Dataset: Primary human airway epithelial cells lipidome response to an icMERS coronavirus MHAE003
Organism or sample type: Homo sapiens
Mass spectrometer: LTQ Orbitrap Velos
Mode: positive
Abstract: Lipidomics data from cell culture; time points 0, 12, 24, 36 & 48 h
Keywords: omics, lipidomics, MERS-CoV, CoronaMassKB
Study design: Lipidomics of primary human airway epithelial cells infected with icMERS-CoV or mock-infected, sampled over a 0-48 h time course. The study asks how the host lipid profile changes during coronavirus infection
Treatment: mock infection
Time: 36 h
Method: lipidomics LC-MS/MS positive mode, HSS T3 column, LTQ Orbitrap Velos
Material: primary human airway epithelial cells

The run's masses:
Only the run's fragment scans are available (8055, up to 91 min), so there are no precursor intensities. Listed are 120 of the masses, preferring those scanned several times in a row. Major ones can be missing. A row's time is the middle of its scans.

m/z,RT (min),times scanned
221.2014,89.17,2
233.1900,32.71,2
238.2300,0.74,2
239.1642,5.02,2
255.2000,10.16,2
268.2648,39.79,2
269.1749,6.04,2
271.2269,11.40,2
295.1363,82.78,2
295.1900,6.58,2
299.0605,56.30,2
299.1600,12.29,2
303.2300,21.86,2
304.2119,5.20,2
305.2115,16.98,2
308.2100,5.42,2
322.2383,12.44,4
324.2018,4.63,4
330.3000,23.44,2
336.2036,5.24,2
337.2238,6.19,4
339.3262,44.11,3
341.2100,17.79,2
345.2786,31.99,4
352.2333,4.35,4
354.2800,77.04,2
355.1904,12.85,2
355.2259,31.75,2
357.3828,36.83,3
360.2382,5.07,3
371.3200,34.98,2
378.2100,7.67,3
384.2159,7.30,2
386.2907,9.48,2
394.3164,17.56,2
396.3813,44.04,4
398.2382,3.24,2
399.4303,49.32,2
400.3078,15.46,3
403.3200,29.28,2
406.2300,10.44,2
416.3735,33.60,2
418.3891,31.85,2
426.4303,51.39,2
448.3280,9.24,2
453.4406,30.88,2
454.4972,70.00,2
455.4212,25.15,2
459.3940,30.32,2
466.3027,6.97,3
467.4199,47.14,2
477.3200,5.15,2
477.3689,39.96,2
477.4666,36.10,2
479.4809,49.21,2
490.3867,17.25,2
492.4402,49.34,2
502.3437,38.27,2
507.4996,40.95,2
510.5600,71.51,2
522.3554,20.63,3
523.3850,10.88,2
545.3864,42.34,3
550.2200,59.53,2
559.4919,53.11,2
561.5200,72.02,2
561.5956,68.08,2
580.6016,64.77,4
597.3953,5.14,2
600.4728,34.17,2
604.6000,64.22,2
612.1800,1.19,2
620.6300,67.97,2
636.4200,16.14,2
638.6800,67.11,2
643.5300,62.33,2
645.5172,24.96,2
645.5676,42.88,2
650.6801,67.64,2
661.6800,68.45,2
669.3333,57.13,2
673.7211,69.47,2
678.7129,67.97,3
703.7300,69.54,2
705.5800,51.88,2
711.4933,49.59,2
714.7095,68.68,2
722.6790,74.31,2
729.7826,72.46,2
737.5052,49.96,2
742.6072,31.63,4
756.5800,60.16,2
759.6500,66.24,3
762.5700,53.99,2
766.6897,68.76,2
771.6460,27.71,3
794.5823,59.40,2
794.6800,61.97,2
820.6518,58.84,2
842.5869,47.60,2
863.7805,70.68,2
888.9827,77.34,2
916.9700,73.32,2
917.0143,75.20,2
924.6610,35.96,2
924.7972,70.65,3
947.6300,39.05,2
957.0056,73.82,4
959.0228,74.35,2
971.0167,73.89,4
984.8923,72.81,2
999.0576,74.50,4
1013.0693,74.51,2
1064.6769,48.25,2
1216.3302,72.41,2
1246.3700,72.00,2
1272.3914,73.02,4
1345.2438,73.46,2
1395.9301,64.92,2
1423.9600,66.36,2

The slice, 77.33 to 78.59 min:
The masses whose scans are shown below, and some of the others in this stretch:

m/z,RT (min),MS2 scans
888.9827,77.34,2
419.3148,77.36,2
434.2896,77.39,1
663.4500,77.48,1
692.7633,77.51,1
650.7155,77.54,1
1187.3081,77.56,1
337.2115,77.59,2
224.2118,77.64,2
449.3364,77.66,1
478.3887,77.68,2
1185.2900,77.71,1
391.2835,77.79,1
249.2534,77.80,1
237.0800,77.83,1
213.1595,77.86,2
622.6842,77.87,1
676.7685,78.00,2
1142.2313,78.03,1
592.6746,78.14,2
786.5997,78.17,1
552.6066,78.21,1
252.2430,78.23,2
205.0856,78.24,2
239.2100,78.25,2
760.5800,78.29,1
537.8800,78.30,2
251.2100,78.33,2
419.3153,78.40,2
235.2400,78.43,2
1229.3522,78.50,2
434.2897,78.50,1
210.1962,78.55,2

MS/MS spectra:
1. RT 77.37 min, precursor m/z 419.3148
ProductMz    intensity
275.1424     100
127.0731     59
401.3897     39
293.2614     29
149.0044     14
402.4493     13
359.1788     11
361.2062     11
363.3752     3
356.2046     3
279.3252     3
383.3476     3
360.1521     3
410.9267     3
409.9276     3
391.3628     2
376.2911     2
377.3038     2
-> Tentative composition C26H43O4+. A better scan would help confirm this. Much of the strong signal is not assigned to this ion.

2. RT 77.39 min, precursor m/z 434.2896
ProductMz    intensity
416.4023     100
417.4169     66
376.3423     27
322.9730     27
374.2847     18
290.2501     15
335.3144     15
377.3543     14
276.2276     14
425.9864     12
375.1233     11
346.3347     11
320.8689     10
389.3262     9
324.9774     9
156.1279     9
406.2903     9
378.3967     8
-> Tentative composition C25H40NO5+. Much of the strong signal is not assigned to this ion.

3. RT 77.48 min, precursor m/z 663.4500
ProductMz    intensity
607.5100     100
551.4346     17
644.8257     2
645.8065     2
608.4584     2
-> Tentative composition C42H64O4P+. A better scan would help confirm this.

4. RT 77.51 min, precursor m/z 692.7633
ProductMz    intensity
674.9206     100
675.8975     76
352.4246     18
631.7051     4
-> Reads as inorganic or metal-containing ion. A better scan would help confirm this. Confidence 0.78.

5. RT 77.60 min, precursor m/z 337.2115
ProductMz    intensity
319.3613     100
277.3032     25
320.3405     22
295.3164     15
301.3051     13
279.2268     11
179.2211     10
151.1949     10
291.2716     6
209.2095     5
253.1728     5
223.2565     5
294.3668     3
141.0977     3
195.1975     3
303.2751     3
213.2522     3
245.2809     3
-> Tentative composition C18H29N2O4+. A better scan would help confirm this. Much of the strong signal is not assigned to this ion.

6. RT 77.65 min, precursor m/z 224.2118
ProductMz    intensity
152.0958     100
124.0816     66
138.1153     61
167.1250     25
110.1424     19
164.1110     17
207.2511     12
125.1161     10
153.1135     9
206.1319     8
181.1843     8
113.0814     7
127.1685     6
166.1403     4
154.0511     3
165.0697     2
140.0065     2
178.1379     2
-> Ion formula C13H26N3+; adduct and structure open. A better scan would help confirm this. Much of the strong signal is not assigned to this ion.

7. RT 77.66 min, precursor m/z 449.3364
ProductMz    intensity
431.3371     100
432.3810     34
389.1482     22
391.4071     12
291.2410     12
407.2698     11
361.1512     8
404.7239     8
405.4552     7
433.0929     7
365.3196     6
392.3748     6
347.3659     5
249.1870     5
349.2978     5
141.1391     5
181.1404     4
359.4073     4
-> Tentative composition C26H45N2O4+. A better scan would help confirm this. Much of the strong signal is not assigned to this ion.

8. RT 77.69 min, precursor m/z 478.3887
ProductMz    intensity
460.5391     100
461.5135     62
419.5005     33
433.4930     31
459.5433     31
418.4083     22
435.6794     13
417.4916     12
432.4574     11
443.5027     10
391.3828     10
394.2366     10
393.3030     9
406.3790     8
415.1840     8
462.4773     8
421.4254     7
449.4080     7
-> Tentative composition C29H52NO4+. Much of the strong signal is not assigned to this ion.

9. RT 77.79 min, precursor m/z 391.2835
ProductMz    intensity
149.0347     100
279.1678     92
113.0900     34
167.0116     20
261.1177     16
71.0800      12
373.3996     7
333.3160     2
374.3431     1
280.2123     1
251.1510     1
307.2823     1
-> Tentative composition C24H39O4+. A better scan would help confirm this. Much of the strong signal is not assigned to this ion.

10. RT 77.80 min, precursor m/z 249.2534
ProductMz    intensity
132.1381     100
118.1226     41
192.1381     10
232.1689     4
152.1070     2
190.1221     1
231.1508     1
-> Fragments with one fitting formula: 132.1381 C7H18NO+, 118.1226 C6H16NO+.

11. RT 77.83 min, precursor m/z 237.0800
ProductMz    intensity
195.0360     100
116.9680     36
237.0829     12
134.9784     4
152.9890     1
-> Reads as inorganic or metal-containing ion. Confidence 0.93.

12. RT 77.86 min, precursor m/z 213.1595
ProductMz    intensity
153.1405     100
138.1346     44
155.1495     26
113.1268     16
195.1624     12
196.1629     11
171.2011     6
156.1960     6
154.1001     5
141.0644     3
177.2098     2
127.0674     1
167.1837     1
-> Tentative composition C11H21N2O2+. Much of the strong signal is not assigned to this ion.

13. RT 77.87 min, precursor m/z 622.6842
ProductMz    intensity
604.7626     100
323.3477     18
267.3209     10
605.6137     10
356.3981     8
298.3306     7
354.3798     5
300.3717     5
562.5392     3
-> Tentative composition C42H88NO+. A better scan would help confirm this.

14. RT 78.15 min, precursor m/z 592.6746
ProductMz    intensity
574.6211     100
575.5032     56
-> Tentative composition C41H86N+. A better scan would help confirm this.

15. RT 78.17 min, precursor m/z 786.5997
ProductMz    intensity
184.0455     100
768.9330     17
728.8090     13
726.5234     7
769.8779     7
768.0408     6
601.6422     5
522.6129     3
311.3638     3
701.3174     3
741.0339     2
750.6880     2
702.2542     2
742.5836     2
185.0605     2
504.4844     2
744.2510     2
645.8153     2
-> Tentative composition C44H85NO8P+.

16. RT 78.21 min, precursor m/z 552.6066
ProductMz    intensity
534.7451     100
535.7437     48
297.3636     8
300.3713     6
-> Tentative composition C37H78NO+. A better scan would help confirm this.

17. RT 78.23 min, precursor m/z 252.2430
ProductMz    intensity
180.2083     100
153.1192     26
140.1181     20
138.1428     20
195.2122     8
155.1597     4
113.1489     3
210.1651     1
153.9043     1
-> Ion formula C15H30N3+; adduct and structure open. A better scan would help confirm this. Much of the strong signal is not assigned to this ion.

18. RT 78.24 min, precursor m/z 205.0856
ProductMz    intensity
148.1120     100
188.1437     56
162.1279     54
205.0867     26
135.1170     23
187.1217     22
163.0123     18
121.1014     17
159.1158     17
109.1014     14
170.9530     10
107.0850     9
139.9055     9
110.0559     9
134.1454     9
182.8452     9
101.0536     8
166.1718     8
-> Tentative composition C12H13O3+. A better scan would help confirm this.

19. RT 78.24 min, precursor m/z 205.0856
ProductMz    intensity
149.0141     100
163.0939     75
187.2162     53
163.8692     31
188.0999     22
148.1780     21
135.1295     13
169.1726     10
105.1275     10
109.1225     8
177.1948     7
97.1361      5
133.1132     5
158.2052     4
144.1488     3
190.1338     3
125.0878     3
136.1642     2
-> Tentative composition C12H13O3+. A better scan would help confirm this. Much of the strong signal is not assigned to this ion.

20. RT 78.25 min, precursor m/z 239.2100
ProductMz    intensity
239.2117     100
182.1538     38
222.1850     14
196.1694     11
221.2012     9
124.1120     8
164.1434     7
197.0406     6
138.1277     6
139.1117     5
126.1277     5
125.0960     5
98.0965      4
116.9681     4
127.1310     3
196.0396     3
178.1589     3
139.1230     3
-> Ion C14H27N2O+, likely [M+H]+ of C14H26N2O; structure open. Confidence 0.71.
Peak formulas, by exact mass:
- 239.2117 precursor
- 222.1850 C14H24NO+ (NH3 lost)
- 221.2012 C14H25N2+ (H2O lost)
- 196.1694 C12H22NO+ (C2H5N lost)
- 182.1538 C11H20NO+ (C3H7N lost)
- 178.1589 C12H20N+ (C2H7NO lost)
- 164.1434 C11H18N+ (C3H9NO lost)
- 139.1230 C8H15N2+
- 139.1117 C9H15O+
- 138.1277 C9H16N+
- 126.1277 C8H16N+
- 125.0960 C8H13O+
- 124.1120 C8H14N+
- 98.0965 C6H12N+

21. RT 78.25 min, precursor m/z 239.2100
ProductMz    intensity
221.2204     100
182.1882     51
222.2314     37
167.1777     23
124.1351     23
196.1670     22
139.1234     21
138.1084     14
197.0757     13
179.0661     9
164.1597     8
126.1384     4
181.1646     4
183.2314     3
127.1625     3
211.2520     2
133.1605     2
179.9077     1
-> Ion formula C14H27N2O+; adduct and structure open. A better scan would help confirm this. Much of the strong signal is not assigned to this ion.

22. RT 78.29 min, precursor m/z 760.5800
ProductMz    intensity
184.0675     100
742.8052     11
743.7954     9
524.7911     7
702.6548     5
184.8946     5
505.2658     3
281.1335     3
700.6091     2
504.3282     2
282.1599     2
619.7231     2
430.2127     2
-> Ion formula C42H83NO8P+; adduct and structure open.

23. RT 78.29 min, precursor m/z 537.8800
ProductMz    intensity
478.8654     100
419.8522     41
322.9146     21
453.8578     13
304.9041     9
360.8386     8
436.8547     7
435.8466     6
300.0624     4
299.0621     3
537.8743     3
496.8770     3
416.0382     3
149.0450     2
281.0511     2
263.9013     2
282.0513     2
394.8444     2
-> Reads as inorganic or metal-containing ion. Confidence 0.80.

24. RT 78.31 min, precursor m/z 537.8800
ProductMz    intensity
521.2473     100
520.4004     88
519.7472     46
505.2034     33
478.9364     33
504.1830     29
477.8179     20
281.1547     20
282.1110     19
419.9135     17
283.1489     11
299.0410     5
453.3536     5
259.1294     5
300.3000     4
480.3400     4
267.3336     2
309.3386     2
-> Reads as inorganic or metal-containing ion. A better scan would help confirm this. Confidence 0.78.

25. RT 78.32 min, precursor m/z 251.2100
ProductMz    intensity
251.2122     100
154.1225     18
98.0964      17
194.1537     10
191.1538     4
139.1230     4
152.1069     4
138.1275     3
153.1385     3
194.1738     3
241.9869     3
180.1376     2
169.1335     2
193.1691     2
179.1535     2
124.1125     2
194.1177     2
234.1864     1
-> Formula candidates: C15H27N2O+ 0.71. If right, neutral C15H26N2O, [M+H]+. If C15H27N2O+: fragments: 234.1864 C15H24NO+, 194.1537 C12H20NO+, 193.1691 C12H21N2+, 191.1538 C12H19N2+, 180.1376 C11H18NO+, 179.1535 C11H19N2+, 169.1335 C9H17N2O+, 154.1225 C9H16NO+, 153.1385 C9H17N2+, 152.1069 C9H14NO+, 139.1230 C8H15N2+, 138.1275 C9H16N+, 124.1125 C8H14N+, 98.0964 C6H12N+.

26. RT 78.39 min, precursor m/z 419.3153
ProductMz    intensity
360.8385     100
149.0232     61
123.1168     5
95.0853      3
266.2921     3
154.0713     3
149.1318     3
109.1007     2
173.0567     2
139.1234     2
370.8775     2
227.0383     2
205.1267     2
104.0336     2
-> Ion C26H43O4+, likely [M+H]+ of C26H42O4; structure open.

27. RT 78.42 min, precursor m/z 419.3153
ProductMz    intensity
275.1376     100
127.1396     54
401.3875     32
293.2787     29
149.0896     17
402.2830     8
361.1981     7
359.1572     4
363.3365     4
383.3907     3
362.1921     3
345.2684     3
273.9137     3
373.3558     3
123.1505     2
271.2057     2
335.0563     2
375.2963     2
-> Tentative composition C26H43O4+. A better scan would help confirm this. Much of the strong signal is not assigned to this ion.

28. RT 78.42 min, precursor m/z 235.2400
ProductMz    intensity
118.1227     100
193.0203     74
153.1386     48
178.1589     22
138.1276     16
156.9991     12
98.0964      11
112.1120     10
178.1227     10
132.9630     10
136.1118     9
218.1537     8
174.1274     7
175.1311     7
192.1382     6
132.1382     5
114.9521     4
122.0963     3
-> The ion at 118.1227 would be the monomer if this is a proton-bound dimer. Fragments with one fitting formula: 118.1227 C6H16NO+.

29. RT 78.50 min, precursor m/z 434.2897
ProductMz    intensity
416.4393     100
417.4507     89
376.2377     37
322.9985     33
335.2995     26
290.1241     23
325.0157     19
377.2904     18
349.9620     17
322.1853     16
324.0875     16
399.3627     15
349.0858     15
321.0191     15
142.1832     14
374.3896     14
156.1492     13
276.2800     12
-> Tentative composition C25H40NO5+. Much of the strong signal is not assigned to this ion.

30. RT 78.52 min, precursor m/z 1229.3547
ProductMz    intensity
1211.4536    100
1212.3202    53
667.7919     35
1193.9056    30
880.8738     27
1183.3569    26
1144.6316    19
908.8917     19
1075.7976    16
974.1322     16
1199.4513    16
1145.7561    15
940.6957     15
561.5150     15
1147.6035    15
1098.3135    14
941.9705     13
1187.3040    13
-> Neutral losses: C3H6 to 1187.3040, CH2O2 to 1183.3569.

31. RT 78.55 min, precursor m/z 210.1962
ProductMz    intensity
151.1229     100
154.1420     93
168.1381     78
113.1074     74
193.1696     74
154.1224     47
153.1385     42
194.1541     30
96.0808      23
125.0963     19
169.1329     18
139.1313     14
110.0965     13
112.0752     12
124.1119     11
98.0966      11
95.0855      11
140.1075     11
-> Ion C12H24N3+, likely [M+H]+ of C12H23N3; structure open. A better scan would help confirm this. Confidence 0.79.
Peak formulas, by exact mass:
- 193.1696 C12H21N2+ (NH3 lost)
- 153.1385 C9H17N2+ (C3H7N lost)
- 151.1229 C9H15N2+ (C3H9N lost)
- 124.1119 C8H14N+ (C4H10N2 lost)
- 113.1074 C6H13N2+ (C6H11N lost)
- 110.0965 C7H12N+
- 98.0966 C6H12N+
- 96.0808 C6H10N+
- 95.0855 C7H11+

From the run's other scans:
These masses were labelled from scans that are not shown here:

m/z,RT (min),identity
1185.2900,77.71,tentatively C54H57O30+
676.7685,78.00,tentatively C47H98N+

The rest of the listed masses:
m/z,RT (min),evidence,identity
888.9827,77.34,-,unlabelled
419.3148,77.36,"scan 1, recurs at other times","tentatively C26H43O4+ (the spectrum may be mixed) (perhaps background, or a peak's tail)"
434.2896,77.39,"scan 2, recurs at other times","tentatively C25H40NO5+ (the spectrum may be mixed) (perhaps background, or a peak's tail)"
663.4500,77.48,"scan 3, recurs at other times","tentatively C42H64O4P+ (perhaps background, or a peak's tail)"
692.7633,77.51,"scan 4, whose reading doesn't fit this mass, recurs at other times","unlabelled (perhaps background, or a peak's tail)"
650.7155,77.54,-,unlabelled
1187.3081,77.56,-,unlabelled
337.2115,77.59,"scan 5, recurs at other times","tentatively C18H29N2O4+ (the spectrum may be mixed) (perhaps background, or a peak's tail)"
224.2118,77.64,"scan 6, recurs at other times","probably C13H26N3+ (the spectrum may be mixed) (perhaps background, or a peak's tail)"
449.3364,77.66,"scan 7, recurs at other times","tentatively C26H45N2O4+ (the spectrum may be mixed) (perhaps background, or a peak's tail)"
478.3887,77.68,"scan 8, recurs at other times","tentatively C29H52NO4+ (the spectrum may be mixed) (perhaps background, or a peak's tail)"
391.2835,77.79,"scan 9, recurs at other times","tentatively C24H39O4+ (the spectrum may be mixed) (perhaps background, or a peak's tail)"
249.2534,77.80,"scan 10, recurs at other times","unlabelled (perhaps background, or a peak's tail)"
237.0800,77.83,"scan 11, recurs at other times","probably an inorganic or metal-containing ion (perhaps background, or a peak's tail)"
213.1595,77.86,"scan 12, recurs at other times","tentatively C11H21N2O2+ (the spectrum may be mixed) (perhaps background, or a peak's tail)"
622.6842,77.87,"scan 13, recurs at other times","tentatively C42H88NO+ (perhaps background, or a peak's tail)"
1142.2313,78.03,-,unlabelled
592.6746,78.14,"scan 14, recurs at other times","tentatively C41H86N+ (perhaps background, or a peak's tail)"
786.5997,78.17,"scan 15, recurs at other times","tentatively C44H85NO8P+ (perhaps background, or a peak's tail)"
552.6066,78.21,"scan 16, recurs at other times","tentatively C37H78NO+ (perhaps background, or a peak's tail)"
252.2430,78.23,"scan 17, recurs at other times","probably C15H30N3+ (the spectrum may be mixed) (perhaps background, or a peak's tail)"
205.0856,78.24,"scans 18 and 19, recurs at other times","tentatively C12H13O3+ (perhaps background, or a peak's tail)"
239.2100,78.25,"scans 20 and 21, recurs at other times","probably C14H26N2O [M+H]+ (perhaps background, or a peak's tail)"
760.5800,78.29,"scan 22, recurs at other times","probably C42H83NO8P+ (perhaps background, or a peak's tail)"
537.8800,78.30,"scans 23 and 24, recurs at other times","probably an inorganic or metal-containing ion (perhaps background, or a peak's tail)"
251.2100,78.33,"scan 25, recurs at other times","unlabelled (perhaps background, or a peak's tail)"
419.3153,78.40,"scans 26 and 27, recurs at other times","probably C26H42O4 [M+H]+ (perhaps background, or a peak's tail)"
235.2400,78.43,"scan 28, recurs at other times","unlabelled (perhaps background, or a peak's tail)"
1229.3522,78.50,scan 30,unlabelled
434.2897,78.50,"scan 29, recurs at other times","tentatively C25H40NO5+ (the spectrum may be mixed) (perhaps background, or a peak's tail)"
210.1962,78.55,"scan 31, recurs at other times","probably C12H23N3 [M+H]+ (perhaps background, or a peak's tail)"